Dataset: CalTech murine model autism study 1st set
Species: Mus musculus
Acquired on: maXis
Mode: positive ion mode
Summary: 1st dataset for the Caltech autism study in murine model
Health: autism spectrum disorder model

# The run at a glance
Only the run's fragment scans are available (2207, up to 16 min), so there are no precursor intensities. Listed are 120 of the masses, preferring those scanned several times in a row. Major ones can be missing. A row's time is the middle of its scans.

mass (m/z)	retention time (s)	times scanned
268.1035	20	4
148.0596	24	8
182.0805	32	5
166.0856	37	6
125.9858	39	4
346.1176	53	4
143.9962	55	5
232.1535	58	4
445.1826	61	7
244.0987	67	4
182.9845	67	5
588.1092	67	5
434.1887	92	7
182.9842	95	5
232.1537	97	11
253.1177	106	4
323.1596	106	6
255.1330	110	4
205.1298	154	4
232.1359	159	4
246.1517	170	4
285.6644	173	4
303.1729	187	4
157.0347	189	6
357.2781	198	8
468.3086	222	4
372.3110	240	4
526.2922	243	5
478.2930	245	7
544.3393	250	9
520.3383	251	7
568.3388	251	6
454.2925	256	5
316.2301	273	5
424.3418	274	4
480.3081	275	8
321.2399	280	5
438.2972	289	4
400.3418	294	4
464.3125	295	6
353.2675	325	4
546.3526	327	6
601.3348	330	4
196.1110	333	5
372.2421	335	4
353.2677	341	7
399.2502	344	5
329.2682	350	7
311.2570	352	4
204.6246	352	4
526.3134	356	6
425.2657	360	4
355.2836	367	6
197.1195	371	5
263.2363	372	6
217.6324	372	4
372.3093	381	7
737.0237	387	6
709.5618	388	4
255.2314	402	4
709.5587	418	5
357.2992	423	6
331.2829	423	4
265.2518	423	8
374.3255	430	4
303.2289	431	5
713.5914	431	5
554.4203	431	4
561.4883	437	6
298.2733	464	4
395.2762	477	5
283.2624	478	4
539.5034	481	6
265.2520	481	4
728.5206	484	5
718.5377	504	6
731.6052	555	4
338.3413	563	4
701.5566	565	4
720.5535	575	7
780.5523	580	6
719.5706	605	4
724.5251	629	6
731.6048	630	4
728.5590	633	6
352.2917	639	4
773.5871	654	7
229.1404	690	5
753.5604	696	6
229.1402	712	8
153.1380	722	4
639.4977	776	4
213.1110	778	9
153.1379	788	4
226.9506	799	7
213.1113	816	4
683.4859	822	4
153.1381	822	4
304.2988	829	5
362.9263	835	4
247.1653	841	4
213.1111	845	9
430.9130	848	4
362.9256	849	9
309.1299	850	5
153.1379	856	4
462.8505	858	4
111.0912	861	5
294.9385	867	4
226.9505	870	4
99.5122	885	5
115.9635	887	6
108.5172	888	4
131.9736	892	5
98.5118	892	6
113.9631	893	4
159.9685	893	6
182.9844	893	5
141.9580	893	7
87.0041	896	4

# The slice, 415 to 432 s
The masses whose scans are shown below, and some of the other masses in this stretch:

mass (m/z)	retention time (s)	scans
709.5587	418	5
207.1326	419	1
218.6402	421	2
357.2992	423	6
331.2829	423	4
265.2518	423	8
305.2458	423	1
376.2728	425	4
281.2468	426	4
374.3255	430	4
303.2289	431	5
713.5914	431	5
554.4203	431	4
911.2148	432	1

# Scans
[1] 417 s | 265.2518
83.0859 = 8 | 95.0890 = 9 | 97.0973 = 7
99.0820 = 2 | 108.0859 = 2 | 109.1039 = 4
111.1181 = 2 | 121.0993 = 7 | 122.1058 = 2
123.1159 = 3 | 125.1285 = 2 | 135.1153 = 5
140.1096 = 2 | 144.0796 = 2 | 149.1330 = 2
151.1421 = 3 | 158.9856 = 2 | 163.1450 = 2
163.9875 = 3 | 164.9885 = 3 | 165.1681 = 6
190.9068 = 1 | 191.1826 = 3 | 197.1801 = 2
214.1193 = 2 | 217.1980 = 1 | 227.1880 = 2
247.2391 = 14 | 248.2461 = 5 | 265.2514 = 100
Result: The ion is C18H33O+.

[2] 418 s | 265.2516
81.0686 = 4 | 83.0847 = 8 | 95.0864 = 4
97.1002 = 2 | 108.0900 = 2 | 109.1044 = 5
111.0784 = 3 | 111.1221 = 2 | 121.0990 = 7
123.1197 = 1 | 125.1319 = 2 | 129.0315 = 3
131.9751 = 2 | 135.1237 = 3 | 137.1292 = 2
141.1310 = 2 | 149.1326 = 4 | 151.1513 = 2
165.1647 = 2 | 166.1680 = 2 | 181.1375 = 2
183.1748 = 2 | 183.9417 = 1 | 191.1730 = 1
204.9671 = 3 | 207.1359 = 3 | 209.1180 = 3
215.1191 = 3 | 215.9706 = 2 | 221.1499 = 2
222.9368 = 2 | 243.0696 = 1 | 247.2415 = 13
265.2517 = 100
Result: The ion is C18H33O+. This scan alone may not settle the call.

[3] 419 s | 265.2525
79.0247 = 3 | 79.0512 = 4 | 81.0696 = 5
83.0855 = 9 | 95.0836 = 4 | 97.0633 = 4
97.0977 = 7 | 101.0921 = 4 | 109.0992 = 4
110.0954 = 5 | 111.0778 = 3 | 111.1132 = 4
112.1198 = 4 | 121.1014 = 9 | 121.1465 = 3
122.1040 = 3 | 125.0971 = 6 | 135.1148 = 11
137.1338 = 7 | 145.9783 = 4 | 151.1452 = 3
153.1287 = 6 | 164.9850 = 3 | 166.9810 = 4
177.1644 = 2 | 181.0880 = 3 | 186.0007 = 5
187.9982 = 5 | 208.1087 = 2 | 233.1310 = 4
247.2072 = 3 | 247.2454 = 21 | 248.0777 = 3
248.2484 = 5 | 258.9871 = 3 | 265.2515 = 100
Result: The ion is C18H33O+.

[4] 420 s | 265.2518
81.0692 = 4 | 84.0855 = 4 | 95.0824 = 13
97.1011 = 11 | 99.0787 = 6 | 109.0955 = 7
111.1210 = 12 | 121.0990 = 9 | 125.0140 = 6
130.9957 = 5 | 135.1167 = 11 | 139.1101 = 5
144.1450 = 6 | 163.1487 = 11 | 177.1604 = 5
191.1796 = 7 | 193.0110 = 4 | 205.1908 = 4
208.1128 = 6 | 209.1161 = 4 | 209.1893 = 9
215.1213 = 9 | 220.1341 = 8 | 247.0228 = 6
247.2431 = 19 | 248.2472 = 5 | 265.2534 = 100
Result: The ion is C18H33O+.

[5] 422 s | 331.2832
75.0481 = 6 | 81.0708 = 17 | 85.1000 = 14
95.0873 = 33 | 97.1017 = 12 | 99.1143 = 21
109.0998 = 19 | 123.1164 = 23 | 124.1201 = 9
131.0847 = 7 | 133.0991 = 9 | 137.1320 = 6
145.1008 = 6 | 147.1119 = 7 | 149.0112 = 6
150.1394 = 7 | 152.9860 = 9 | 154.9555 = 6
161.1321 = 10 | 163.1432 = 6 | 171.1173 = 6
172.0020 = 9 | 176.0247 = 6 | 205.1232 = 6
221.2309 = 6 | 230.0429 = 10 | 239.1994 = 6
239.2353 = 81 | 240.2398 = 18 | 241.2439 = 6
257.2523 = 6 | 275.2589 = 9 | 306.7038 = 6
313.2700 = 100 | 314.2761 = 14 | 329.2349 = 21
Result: Likely formula C19H38O4 ([M+H]+, ion C19H39O4+).

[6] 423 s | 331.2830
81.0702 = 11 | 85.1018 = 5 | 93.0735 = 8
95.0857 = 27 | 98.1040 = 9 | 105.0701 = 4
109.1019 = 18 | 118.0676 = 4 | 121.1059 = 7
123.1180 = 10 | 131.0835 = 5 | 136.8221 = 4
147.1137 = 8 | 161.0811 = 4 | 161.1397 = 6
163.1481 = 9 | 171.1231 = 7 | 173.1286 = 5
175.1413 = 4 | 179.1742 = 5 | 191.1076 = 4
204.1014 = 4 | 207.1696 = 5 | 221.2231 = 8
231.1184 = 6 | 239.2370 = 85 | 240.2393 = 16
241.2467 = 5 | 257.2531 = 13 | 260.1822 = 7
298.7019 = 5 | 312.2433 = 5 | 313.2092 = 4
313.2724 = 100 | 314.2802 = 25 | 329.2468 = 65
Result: Likely formula C19H38O4 ([M+H]+, ion C19H39O4+). This scan alone may not settle the call. Confidence 0.73.
Assigned peaks: 313.2724 = C19H37O3+ (loss of H2O) | 239.2370 = C16H31O+ (loss of C3H8O3) | 163.1481 = C12H19+ | 161.0811 = C7H13O4+ | 105.0701 = C8H9+ | 95.0857 = C7H11+ | 85.1018 = C6H13+ | 81.0702 = C6H9+

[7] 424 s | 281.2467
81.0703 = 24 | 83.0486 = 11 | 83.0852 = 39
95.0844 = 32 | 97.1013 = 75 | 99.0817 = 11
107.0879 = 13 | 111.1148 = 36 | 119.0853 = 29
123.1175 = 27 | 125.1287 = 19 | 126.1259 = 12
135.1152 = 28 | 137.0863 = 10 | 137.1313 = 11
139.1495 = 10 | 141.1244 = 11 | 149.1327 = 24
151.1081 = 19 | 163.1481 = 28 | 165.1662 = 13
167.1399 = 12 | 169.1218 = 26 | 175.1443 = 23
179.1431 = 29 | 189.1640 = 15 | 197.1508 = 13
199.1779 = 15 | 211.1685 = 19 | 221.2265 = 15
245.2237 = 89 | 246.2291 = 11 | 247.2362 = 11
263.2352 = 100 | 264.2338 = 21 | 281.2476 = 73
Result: The ion is C18H33O2+. Confidence 1.00.
Assigned peaks: 281.2476 = C18H33O2+ (precursor) | 263.2352 = C18H31O+ (loss of H2O) | 245.2237 = C18H29+ (loss of 2 H2O) | 221.2265 = C16H29+ (loss of C2H4O2) | 211.1685 = C13H23O2+ (loss of C5H10) | 179.1431 = C12H19O+ | 169.1218 = C10H17O2+ | 163.1481 = C12H19+ | 149.1327 = C11H17+ | 137.1313 = C10H17+ | 135.1152 = C10H15+ | 119.0853 = C9H11+ | 97.1013 = C7H13+ | 95.0844 = C7H11+ | 83.0852 = C6H11+ | 83.0486 = C5H7O+ | 81.0703 = C6H9+

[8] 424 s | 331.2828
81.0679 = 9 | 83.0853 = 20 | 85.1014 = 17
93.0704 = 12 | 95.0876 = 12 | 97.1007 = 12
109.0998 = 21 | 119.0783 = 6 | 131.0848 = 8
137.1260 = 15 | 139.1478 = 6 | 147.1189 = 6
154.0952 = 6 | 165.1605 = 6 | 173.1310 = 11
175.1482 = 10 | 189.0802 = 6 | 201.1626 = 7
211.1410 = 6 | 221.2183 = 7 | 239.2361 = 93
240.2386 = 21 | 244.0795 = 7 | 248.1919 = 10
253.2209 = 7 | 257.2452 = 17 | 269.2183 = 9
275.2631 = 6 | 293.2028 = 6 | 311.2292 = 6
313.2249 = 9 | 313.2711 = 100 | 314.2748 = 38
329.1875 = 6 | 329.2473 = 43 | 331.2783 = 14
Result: A weak lead: MG 16:0, C19H38O4, [M+H]+. Confidence 0.63.
Assigned peaks: 313.2711 = C19H37O3+ (loss of H2O) | 257.2452 = C16H33O2+ (loss of C3H6O2) | 239.2361 = C16H31O+ (loss of C3H8O3) | 175.1482 = C13H19+ | 173.1310 = C13H17+ | 139.1478 = C10H19+ | 131.0848 = C10H11+ | 109.0998 = C8H13+ | 97.1007 = C7H13+ | 93.0704 = C7H9+ | 85.1014 = C6H13+ | 83.0853 = C6H11+

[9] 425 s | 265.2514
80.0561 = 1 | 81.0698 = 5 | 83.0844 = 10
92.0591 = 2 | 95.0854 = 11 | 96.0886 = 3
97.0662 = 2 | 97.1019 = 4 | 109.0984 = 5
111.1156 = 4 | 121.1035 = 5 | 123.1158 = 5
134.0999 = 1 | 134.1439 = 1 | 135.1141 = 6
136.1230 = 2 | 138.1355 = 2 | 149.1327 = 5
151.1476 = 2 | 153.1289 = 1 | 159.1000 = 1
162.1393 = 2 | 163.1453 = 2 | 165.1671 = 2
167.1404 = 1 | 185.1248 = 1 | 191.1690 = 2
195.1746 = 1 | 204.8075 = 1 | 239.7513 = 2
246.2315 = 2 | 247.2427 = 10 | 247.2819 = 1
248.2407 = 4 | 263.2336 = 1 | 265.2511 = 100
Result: The ion is C18H33O+. Confidence 1.00. Class: Fatty Acyls. Possibly formed in the source.
Assigned peaks: 265.2511 = C18H33O+ (precursor) | 247.2427 = C18H31+ (loss of H2O) | 246.2315 = C18H30+• | 195.1746 = C13H23O+ (loss of C5H10) | 162.1393 = C12H18+• | 151.1476 = C11H19+ | 149.1327 = C11H17+ | 123.1158 = C9H15+ | 111.1156 = C8H15+ | 97.1019 = C7H13+ | 95.0854 = C7H11+ | 83.0844 = C6H11+ | 81.0698 = C6H9+

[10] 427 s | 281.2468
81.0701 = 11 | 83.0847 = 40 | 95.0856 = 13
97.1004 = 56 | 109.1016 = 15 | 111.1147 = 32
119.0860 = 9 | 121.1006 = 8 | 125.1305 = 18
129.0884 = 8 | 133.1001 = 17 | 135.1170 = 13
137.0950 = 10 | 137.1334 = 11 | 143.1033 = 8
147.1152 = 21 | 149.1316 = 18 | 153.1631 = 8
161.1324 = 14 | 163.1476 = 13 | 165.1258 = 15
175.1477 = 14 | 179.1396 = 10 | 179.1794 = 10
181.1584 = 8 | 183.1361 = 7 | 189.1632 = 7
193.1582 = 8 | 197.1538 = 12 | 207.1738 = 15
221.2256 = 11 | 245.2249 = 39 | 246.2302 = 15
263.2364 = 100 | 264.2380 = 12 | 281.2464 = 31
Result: Likely formula C18H32O2 ([M+H]+, ion C18H33O2+). Confidence 0.83.
Assigned peaks: 281.2464 = C18H33O2+ (precursor) | 263.2364 = C18H31O+ (loss of H2O) | 245.2249 = C18H29+ (loss of 2 H2O) | 221.2256 = C16H29+ (loss of C2H4O2) | 207.1738 = C14H23O+ (loss of C4H10O) | 197.1538 = C12H21O2+ (loss of C6H12) | 193.1582 = C13H21O+ (loss of C5H12O) | 183.1361 = C11H19O2+ (loss of C7H14) | 181.1584 = C12H21O+ | 179.1794 = C13H23+ | 165.1258 = C11H17O+ | 163.1476 = C12H19+ | 153.1631 = C11H21+ | 149.1316 = C11H17+ | 147.1152 = C11H15+ | 137.0950 = C9H13O+ | 135.1170 = C10H15+ | 133.1001 = C10H13+ | 121.1006 = C9H13+ | 119.0860 = C9H11+ | 109.1016 = C8H13+ | 97.1004 = C7H13+ | 95.0856 = C7H11+ | 83.0847 = C6H11+ | 81.0701 = C6H9+

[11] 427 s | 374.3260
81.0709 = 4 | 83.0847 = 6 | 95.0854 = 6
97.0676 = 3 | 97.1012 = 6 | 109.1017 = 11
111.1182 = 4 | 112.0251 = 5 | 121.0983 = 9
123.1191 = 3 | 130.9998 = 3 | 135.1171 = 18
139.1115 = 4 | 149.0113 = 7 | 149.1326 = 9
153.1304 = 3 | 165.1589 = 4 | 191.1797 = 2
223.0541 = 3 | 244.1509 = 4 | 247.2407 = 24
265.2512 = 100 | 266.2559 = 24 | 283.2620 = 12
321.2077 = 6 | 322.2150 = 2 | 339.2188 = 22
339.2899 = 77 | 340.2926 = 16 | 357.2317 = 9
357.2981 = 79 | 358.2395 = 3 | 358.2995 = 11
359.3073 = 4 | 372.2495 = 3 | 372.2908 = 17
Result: Lipid MG 18:1 (C21H40O4, [M+NH4]+); chains and positions are not fixed. Confidence 0.92.
Assigned peaks: 357.2981 = C21H41O4+ (loss of NH3) | 339.2899 = C21H39O3+ (loss of H2O + NH3) | 283.2620 = C18H35O2+ (loss of C3H9NO2) | 265.2512 = C18H33O+ | 247.2407 = C18H31+ | 149.1326 = C11H17+ | 139.1115 = C9H15O+ | 135.1171 = C10H15+ | 109.1017 = C8H13+ | 97.1012 = C7H13+ | 95.0854 = C7H11+ | 83.0847 = C6H11+

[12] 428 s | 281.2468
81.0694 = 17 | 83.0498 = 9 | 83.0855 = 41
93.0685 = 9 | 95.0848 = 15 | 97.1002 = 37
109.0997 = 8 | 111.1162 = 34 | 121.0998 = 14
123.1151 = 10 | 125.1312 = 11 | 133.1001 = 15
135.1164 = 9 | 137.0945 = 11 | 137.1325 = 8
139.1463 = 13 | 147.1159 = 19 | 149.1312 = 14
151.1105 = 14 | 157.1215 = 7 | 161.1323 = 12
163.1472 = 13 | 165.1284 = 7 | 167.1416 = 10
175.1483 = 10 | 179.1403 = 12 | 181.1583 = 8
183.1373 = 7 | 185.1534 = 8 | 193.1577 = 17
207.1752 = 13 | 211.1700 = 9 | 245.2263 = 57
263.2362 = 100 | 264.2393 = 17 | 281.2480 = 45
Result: The ion is C18H33O2+. Confidence 1.00.
Assigned peaks: 281.2480 = C18H33O2+ (precursor) | 263.2362 = C18H31O+ (loss of H2O) | 245.2263 = C18H29+ (loss of 2 H2O) | 193.1577 = C13H21O+ (loss of C5H12O) | 185.1534 = C11H21O2+ (loss of C7H12) | 183.1373 = C11H19O2+ (loss of C7H14) | 181.1583 = C12H21O+ | 167.1416 = C11H19O+ | 163.1472 = C12H19+ | 157.1215 = C9H17O2+ | 151.1105 = C10H15O+ | 149.1312 = C11H17+ | 147.1159 = C11H15+ | 137.1325 = C10H17+ | 137.0945 = C9H13O+ | 135.1164 = C10H15+ | 133.1001 = C10H13+ | 125.1312 = C9H17+ | 121.0998 = C9H13+ | 111.1162 = C8H15+ | 109.0997 = C8H13+ | 97.1002 = C7H13+ | 95.0848 = C7H11+ | 93.0685 = C7H9+ | 83.0855 = C6H11+ | 83.0498 = C5H7O+ | 81.0694 = C6H9+

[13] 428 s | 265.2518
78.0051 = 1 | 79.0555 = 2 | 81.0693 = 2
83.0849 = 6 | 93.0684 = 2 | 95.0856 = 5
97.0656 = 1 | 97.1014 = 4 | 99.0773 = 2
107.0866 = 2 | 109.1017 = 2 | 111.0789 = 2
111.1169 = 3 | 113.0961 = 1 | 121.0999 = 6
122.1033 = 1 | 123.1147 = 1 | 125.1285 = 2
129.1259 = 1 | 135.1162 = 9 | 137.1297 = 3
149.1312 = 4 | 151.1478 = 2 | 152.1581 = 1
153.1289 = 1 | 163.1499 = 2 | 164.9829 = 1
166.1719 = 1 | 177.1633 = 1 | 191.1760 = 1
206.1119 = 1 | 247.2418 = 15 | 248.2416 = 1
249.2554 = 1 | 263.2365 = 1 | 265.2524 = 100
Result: The ion is C18H33O+. Possibly formed in the source. Confidence 1.00.
Assigned peaks: 265.2524 = C18H33O+ (precursor) | 247.2418 = C18H31+ (loss of H2O) | 177.1633 = C13H21+ (loss of C5H12O) | 151.1478 = C11H19+ | 149.1312 = C11H17+ | 135.1162 = C10H15+ | 129.1259 = C8H17O+ | 121.0999 = C9H13+ | 113.0961 = C7H13O+ | 111.1169 = C8H15+ | 111.0789 = C7H11O+ | 109.1017 = C8H13+ | 97.1014 = C7H13+ | 95.0856 = C7H11+ | 93.0684 = C7H9+ | 83.0849 = C6H11+ | 81.0693 = C6H9+

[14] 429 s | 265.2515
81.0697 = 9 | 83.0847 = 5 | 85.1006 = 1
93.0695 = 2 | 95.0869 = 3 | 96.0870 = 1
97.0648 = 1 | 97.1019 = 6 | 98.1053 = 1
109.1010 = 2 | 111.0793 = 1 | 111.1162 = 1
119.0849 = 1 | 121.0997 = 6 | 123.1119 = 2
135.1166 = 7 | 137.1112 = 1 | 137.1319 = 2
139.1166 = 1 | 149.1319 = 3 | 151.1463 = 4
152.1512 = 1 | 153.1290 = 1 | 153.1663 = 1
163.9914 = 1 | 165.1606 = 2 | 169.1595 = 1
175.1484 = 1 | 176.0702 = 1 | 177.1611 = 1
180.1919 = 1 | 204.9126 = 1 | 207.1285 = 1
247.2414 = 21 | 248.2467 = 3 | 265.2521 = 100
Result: The ion is C18H33O+. Possibly formed in the source. Confidence 1.00.
Assigned peaks: 265.2521 = C18H33O+ (precursor) | 247.2414 = C18H31+ (loss of H2O) | 149.1319 = C11H17+ | 137.1319 = C10H17+ | 135.1166 = C10H15+ | 121.0997 = C9H13+ | 119.0849 = C9H11+ | 111.1162 = C8H15+ | 111.0793 = C7H11O+ | 109.1010 = C8H13+ | 97.1019 = C7H13+ | 97.0648 = C6H9O+ | 93.0695 = C7H9+ | 85.1006 = C6H13+ | 83.0847 = C6H11+ | 81.0697 = C6H9+

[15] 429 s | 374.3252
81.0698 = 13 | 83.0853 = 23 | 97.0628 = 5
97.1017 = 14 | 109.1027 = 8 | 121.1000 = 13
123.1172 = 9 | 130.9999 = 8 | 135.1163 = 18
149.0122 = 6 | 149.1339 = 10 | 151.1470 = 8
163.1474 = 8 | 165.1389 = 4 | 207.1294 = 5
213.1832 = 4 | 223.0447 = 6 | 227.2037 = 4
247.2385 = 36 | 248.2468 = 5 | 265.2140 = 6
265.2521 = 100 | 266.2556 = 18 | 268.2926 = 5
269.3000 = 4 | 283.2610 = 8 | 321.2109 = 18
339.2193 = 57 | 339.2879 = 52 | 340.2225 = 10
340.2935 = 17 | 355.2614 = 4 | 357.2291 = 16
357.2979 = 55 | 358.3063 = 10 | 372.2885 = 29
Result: Likely the lipid MG 18:1 (C21H40O4, [M+NH4]+). Confidence 0.89.
Assigned peaks: 357.2979 = C21H41O4+ (loss of NH3) | 339.2879 = C21H39O3+ (loss of H2O + NH3) | 283.2610 = C18H35O2+ (loss of C3H9NO2) | 265.2521 = C18H33O+ | 213.1832 = C13H25O2+ | 163.1474 = C12H19+ | 151.1470 = C11H19+ | 135.1163 = C10H15+ | 123.1172 = C9H15+ | 121.1000 = C9H13+ | 97.1017 = C7H13+ | 83.0853 = C6H11+ | 81.0698 = C6H9+

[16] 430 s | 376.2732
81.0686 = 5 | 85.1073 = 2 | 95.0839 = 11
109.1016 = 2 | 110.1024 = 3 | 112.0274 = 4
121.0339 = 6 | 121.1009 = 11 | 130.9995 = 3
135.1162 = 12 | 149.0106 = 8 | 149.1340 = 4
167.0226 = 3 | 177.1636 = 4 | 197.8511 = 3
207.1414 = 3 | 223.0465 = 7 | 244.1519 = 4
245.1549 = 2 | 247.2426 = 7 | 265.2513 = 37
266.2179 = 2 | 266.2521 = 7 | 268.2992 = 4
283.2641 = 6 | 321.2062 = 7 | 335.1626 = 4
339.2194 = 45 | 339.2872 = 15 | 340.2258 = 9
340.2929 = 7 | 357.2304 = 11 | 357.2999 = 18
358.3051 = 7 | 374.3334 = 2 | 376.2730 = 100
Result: Fragments with one fitting formula: 135.1162 C10H15+, 121.1009 C9H13+, 109.1016 C8H13+.

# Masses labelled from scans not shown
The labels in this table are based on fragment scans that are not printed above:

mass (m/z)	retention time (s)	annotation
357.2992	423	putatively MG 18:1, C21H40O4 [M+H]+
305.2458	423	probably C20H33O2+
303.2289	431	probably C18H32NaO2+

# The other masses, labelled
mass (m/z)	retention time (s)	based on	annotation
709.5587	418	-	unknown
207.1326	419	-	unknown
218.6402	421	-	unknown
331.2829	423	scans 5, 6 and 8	tentatively MG 16:0, C19H38O4 [M+H]+
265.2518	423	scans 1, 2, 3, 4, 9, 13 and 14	probably C18H33O+
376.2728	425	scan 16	unknown
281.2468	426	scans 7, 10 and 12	probably C18H32O2 [M+H]+
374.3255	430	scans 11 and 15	MG 18:1, C21H40O4 [M+NH4]+
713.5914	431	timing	probably [2M+H]+ of the molecule that gives 374.3255 (MG 18:1)
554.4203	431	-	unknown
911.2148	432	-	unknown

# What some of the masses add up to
- At 430 s, 2 masses probably come from one molecule, MG 18:1 (C21H40O4): 374.3255 [M+NH4]+ and 713.5914 [2M+H]+.